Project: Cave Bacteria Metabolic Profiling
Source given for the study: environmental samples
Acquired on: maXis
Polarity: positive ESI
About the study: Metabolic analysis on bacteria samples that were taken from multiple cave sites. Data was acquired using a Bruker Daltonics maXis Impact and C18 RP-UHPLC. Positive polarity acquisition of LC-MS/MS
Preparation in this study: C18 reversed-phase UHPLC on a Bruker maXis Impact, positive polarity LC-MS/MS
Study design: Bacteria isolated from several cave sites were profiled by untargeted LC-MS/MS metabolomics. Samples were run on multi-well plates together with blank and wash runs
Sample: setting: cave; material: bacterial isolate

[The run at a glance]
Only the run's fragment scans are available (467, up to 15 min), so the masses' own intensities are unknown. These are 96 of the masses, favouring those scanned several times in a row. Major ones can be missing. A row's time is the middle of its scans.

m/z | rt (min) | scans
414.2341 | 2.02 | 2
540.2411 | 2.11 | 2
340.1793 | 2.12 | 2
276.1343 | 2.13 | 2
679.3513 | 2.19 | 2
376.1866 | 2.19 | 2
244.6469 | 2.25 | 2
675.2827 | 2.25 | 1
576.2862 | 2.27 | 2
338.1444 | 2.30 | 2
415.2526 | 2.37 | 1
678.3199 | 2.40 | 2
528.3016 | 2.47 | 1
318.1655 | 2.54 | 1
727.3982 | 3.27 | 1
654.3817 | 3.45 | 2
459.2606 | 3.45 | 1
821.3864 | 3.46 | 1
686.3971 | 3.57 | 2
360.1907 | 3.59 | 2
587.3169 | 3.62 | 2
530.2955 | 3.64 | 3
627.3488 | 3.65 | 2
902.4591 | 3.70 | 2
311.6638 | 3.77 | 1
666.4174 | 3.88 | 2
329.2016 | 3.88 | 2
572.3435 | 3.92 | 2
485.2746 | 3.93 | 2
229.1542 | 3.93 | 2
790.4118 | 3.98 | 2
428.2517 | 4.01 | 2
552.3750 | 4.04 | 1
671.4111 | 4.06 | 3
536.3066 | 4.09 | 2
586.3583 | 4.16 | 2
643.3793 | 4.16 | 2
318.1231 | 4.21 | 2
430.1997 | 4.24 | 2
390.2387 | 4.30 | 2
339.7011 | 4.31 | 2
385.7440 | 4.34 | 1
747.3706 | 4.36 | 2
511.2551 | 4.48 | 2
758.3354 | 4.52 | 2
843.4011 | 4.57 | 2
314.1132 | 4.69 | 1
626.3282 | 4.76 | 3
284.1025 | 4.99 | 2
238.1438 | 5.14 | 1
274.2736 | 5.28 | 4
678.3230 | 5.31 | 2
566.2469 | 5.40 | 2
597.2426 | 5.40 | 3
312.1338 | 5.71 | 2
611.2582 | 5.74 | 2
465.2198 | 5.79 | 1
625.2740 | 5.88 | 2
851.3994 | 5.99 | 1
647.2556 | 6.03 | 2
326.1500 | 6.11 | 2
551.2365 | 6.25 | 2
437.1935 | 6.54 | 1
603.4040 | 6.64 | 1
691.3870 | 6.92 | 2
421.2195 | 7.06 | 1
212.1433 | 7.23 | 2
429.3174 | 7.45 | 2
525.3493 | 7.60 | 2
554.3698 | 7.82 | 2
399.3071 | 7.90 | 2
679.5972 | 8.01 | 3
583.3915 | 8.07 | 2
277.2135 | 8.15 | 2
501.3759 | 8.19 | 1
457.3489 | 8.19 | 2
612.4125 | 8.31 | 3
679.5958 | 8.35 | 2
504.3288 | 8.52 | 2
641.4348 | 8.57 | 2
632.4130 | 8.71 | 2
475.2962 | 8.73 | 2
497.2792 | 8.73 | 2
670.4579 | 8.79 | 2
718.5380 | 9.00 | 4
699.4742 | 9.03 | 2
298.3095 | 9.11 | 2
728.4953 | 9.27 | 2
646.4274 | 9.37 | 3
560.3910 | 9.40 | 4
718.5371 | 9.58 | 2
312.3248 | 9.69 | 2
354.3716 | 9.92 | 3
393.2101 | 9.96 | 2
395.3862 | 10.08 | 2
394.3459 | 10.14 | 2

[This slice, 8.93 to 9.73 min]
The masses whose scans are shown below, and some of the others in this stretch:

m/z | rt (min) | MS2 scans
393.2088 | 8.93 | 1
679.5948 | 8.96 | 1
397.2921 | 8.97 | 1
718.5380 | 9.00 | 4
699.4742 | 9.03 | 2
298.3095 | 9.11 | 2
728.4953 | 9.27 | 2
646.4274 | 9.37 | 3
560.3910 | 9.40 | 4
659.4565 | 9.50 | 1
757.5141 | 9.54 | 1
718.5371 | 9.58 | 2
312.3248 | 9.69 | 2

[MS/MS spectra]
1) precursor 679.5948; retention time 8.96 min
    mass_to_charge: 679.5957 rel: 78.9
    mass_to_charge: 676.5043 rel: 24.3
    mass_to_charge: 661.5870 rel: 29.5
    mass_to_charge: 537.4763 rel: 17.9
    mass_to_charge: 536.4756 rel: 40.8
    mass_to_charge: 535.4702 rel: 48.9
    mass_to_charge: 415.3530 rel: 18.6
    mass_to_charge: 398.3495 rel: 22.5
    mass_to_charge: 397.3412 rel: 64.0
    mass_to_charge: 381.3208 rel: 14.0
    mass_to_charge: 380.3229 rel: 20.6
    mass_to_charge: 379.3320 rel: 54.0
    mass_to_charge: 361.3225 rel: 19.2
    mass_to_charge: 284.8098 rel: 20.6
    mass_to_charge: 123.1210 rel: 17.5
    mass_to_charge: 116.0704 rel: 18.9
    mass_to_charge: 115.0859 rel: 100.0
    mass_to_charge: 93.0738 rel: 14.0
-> Ion formula probably C41H79N2O5+. (p = 0.58).
Possible structures (probability):
  19% CCCCCCCCCCCCCCCC(O)CC(=O)OC(CCCCCCCCCCCCCCC)CC(=O)NC(CCCN)C(=O)O as [M+H-H2O]+
  12% CCCCCCCCC=CCCCCCCCC(=O)OC(CCCCCCCCC)CCCCCCCC(=O)NC(CCCN)C(=O)O as [M+H]+
  69% other
Peak formulas, by exact mass:
  679.5957 = precursor
  661.5870 = C41H77N2O4+
  535.4702 = C34H63O4+
  415.3530 = C23H47N2O4+
  397.3412 = C23H45N2O3+
  379.3320 = C23H43N2O2+
  361.3225 = C23H41N2O+
  116.0704 = C5H10NO2+
  115.0859 = C5H11N2O+

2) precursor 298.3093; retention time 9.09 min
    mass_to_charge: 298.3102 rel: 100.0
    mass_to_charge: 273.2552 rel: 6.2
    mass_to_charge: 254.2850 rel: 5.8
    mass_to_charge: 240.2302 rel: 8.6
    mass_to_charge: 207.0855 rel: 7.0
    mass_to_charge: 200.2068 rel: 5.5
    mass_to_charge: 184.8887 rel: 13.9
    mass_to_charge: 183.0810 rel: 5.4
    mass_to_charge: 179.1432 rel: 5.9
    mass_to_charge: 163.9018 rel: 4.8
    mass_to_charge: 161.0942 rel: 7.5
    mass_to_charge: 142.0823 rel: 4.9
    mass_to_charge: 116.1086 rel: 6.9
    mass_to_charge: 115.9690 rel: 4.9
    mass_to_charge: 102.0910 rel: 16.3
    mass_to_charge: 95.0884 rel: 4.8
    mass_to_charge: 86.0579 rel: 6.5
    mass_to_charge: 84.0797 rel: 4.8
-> Ion formula probably C19H40NO+.

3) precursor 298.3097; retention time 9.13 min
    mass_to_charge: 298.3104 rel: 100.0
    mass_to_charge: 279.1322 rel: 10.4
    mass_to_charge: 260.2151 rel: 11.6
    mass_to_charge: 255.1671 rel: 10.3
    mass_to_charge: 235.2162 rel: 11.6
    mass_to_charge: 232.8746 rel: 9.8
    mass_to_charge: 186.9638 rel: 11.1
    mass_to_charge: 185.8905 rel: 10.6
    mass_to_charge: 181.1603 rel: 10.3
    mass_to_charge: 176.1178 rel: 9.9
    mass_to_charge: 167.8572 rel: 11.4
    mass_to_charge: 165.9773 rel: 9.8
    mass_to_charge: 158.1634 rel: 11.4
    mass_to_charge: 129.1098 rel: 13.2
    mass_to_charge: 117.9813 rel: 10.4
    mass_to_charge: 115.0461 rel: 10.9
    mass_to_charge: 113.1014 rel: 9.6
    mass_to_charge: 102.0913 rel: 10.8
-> Ion formula probably C19H40NO+. Much of the strong signal is not assigned to this ion.

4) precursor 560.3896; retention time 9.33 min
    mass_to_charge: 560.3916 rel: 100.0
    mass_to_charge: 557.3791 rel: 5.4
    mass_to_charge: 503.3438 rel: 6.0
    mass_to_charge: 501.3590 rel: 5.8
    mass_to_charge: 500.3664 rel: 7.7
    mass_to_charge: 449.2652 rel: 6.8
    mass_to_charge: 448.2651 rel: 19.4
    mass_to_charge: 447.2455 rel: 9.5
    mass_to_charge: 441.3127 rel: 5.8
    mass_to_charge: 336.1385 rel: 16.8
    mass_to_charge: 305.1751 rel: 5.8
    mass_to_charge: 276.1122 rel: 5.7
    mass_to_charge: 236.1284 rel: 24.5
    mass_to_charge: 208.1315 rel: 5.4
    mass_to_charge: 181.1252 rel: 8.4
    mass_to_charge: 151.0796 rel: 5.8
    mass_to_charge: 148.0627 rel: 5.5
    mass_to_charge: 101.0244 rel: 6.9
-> Ion formula probably C31H55NNaO6+. A better scan would help confirm this. (p = 0.70).
Peak formulas, by exact mass:
  560.3916 = precursor
  500.3664 = C29H51NNaO4+
  448.2651 = C23H39NNaO6+
  336.1385 = C15H23NNaO6+
  101.0244 = C4H5O3+

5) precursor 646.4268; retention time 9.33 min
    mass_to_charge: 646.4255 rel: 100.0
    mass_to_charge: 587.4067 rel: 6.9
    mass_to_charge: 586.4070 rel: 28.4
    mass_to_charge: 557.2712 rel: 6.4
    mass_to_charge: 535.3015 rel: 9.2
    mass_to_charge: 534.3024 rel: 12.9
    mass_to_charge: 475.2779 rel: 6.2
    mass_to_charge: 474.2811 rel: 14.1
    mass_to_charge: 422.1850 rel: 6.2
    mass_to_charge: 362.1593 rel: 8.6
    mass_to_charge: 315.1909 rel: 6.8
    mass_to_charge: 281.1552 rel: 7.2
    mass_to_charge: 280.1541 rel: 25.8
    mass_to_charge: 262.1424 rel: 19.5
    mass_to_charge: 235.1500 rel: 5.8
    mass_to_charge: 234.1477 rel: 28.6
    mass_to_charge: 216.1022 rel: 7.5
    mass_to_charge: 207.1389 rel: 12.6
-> Ion formula probably C35H61NNaO8+. A better scan would help confirm this. (p = 0.74).
Peak formulas, by exact mass:
  646.4255 = precursor
  586.4070 = C33H57NNaO6+
  534.3024 = C27H45NNaO8+
  474.2811 = C25H41NNaO6+
  362.1593 = C17H25NNaO6+
  315.1909 = C18H28NaO3+
  207.1389 = C13H19O2+

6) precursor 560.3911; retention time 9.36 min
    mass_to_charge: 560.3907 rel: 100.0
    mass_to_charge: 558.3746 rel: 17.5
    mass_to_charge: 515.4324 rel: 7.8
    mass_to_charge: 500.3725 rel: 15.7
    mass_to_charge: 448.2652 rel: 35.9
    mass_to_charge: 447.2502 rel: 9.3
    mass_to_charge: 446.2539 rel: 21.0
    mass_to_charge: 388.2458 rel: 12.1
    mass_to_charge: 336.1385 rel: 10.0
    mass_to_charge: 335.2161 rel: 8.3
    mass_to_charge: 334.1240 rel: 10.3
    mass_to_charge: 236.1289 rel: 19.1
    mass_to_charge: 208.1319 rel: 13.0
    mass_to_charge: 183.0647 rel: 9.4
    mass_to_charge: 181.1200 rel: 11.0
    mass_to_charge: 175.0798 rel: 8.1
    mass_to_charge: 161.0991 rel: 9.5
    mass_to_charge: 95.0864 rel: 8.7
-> Ion formula probably C31H55NNaO6+. A better scan would help confirm this. (p = 0.71).
Peak formulas, by exact mass:
  560.3907 = precursor
  500.3725 = C29H51NNaO4+
  448.2652 = C23H39NNaO6+
  446.2539 = C23H37NNaO6+
  388.2458 = C21H35NNaO4+
  336.1385 = C15H23NNaO6+
  335.2161 = C18H32NaO4+
  334.1240 = C15H21NNaO6+
  236.1289 = C13H18NO3+
  181.1200 = C9H18NaO2+
  95.0864 = C7H11+

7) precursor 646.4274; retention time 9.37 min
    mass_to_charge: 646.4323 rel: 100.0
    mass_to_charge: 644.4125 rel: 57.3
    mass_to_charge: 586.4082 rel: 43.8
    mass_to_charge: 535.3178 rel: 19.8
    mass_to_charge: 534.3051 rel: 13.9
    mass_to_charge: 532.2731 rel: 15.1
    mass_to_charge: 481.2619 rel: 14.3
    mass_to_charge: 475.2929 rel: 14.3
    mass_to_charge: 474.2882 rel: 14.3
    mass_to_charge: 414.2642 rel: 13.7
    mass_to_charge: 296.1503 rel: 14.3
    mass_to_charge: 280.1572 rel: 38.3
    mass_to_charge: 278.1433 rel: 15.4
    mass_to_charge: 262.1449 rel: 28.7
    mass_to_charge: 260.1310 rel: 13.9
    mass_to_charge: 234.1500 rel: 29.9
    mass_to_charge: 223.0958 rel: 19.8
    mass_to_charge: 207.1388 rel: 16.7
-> Ion formula probably C35H61NNaO8+. A better scan would help confirm this. (p = 0.74).
Peak formulas, by exact mass:
  646.4323 = precursor
  586.4082 = C33H57NNaO6+
  534.3051 = C27H45NNaO8+
  474.2882 = C25H41NNaO6+
  414.2642 = C23H37NNaO4+
  280.1572 = C15H22NO4+
  262.1449 = C15H20NO3+
  260.1310 = C15H18NO3+
  234.1500 = C14H20NO2+
  207.1388 = C13H19O2+

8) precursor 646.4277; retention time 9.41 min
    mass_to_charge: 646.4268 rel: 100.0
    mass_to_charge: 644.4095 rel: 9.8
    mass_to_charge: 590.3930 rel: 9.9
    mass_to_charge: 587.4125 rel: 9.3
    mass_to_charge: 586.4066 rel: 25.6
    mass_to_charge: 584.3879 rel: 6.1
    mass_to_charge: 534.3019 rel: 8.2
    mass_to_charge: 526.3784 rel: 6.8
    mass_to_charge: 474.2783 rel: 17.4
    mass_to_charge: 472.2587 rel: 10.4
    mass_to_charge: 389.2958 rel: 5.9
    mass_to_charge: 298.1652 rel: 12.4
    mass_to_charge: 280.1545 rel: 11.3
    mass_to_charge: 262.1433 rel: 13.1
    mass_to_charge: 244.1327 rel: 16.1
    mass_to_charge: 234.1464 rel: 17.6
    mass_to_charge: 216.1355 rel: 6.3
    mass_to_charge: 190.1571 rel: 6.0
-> Ion formula probably C35H61NNaO8+. A better scan would help confirm this. (p = 0.72).
Peak formulas, by exact mass:
  646.4268 = precursor
  586.4066 = C33H57NNaO6+
  584.3879 = C33H55NNaO6+
  534.3019 = C27H45NNaO8+
  526.3784 = C29H52NO7+
  474.2783 = C25H41NNaO6+
  216.1355 = C12H19NNaO+

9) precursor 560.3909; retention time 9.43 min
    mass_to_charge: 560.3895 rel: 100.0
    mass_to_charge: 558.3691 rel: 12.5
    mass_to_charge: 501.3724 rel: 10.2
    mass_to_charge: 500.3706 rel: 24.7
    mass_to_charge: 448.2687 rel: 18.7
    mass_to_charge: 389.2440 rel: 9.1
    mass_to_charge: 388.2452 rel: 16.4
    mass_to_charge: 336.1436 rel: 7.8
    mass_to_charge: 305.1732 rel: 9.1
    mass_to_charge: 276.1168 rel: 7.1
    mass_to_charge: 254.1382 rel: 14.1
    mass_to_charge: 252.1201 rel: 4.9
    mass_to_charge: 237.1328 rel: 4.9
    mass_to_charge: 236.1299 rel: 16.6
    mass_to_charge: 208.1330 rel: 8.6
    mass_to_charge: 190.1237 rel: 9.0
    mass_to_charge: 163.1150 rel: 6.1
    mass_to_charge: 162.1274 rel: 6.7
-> Ion C31H55NNaO6+, likely [M+Na]+ of C31H55NO6; structure open. (p = 0.80).
Peak formulas, by exact mass:
  560.3895 = precursor
  500.3706 = C29H51NNaO4+
  448.2687 = C23H39NNaO6+
  388.2452 = C21H35NNaO4+
  336.1436 = C15H23NNaO6+
  252.1201 = C11H19NNaO4+
  236.1299 = C13H18NO3+
  190.1237 = C12H16NO+
  162.1274 = C11H16N+

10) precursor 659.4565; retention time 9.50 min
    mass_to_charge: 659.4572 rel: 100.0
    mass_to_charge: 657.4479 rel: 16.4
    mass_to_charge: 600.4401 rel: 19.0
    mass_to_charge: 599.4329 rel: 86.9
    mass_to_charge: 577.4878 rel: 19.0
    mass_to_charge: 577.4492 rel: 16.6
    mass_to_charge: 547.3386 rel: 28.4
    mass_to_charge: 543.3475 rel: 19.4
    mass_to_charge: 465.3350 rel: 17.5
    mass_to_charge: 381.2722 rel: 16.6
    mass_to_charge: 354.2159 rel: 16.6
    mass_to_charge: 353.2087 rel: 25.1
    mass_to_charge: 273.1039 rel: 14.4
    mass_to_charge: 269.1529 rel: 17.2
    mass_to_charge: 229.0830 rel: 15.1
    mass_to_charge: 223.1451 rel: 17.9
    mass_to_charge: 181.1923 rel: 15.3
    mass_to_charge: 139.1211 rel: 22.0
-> Ion C36H64N2NaO7+, likely [M+Na]+ of C36H64N2O7; structure open. A better scan would help confirm this. (p = 0.72).
Peak formulas, by exact mass:
  659.4572 = precursor
  547.3386 = C28H48N2NaO7+
  139.1211 = C6H16N2Na+

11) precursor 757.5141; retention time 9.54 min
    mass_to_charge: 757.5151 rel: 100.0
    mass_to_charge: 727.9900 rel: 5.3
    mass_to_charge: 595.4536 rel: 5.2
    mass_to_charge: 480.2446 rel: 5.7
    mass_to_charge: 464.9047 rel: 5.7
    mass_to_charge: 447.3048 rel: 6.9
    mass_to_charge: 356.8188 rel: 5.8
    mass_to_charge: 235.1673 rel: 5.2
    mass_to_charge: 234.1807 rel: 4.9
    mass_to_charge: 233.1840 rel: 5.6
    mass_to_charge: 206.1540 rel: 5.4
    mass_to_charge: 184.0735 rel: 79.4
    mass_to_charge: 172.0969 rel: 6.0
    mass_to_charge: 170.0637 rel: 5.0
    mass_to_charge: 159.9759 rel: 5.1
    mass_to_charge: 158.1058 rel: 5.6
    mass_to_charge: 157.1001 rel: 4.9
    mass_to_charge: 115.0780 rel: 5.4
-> Ion formula probably C40H74N2O9P+. (p = 0.58).
Peak formulas, by exact mass:
  757.5151 = precursor
  233.1840 = C11H25N2O3+
  206.1540 = C13H20NO+
  184.0735 = C5H15NO4P+
  172.0969 = C8H14NO3+
  157.1001 = C12H13+

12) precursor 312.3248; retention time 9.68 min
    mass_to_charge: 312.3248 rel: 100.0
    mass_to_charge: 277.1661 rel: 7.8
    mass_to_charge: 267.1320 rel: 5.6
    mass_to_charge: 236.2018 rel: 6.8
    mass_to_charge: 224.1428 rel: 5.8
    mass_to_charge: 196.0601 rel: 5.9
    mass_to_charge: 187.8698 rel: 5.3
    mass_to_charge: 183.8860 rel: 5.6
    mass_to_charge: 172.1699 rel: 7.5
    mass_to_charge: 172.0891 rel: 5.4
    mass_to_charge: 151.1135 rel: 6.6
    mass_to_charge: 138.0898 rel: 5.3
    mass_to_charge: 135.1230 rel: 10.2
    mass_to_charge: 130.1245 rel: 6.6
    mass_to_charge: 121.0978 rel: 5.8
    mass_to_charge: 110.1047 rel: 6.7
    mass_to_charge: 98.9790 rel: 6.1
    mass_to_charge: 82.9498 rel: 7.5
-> Ion formula probably C20H42NO+. A better scan would help confirm this.

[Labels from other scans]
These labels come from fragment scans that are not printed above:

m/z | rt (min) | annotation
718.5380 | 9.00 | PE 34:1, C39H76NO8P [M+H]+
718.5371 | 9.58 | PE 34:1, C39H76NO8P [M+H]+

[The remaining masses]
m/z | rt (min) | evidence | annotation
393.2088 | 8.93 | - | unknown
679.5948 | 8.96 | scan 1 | tentatively C41H79N2O5+
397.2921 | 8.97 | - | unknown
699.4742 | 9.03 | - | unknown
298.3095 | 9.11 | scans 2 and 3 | tentatively C19H40NO+
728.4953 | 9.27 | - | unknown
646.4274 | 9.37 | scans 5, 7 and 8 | tentatively C35H61NNaO8+
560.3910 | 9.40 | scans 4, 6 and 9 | probably C31H55NO6 [M+Na]+
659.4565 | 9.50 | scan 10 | probably C36H64N2O7 [M+Na]+
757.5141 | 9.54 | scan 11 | tentatively C40H74N2O9P+
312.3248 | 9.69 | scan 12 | tentatively C20H42NO+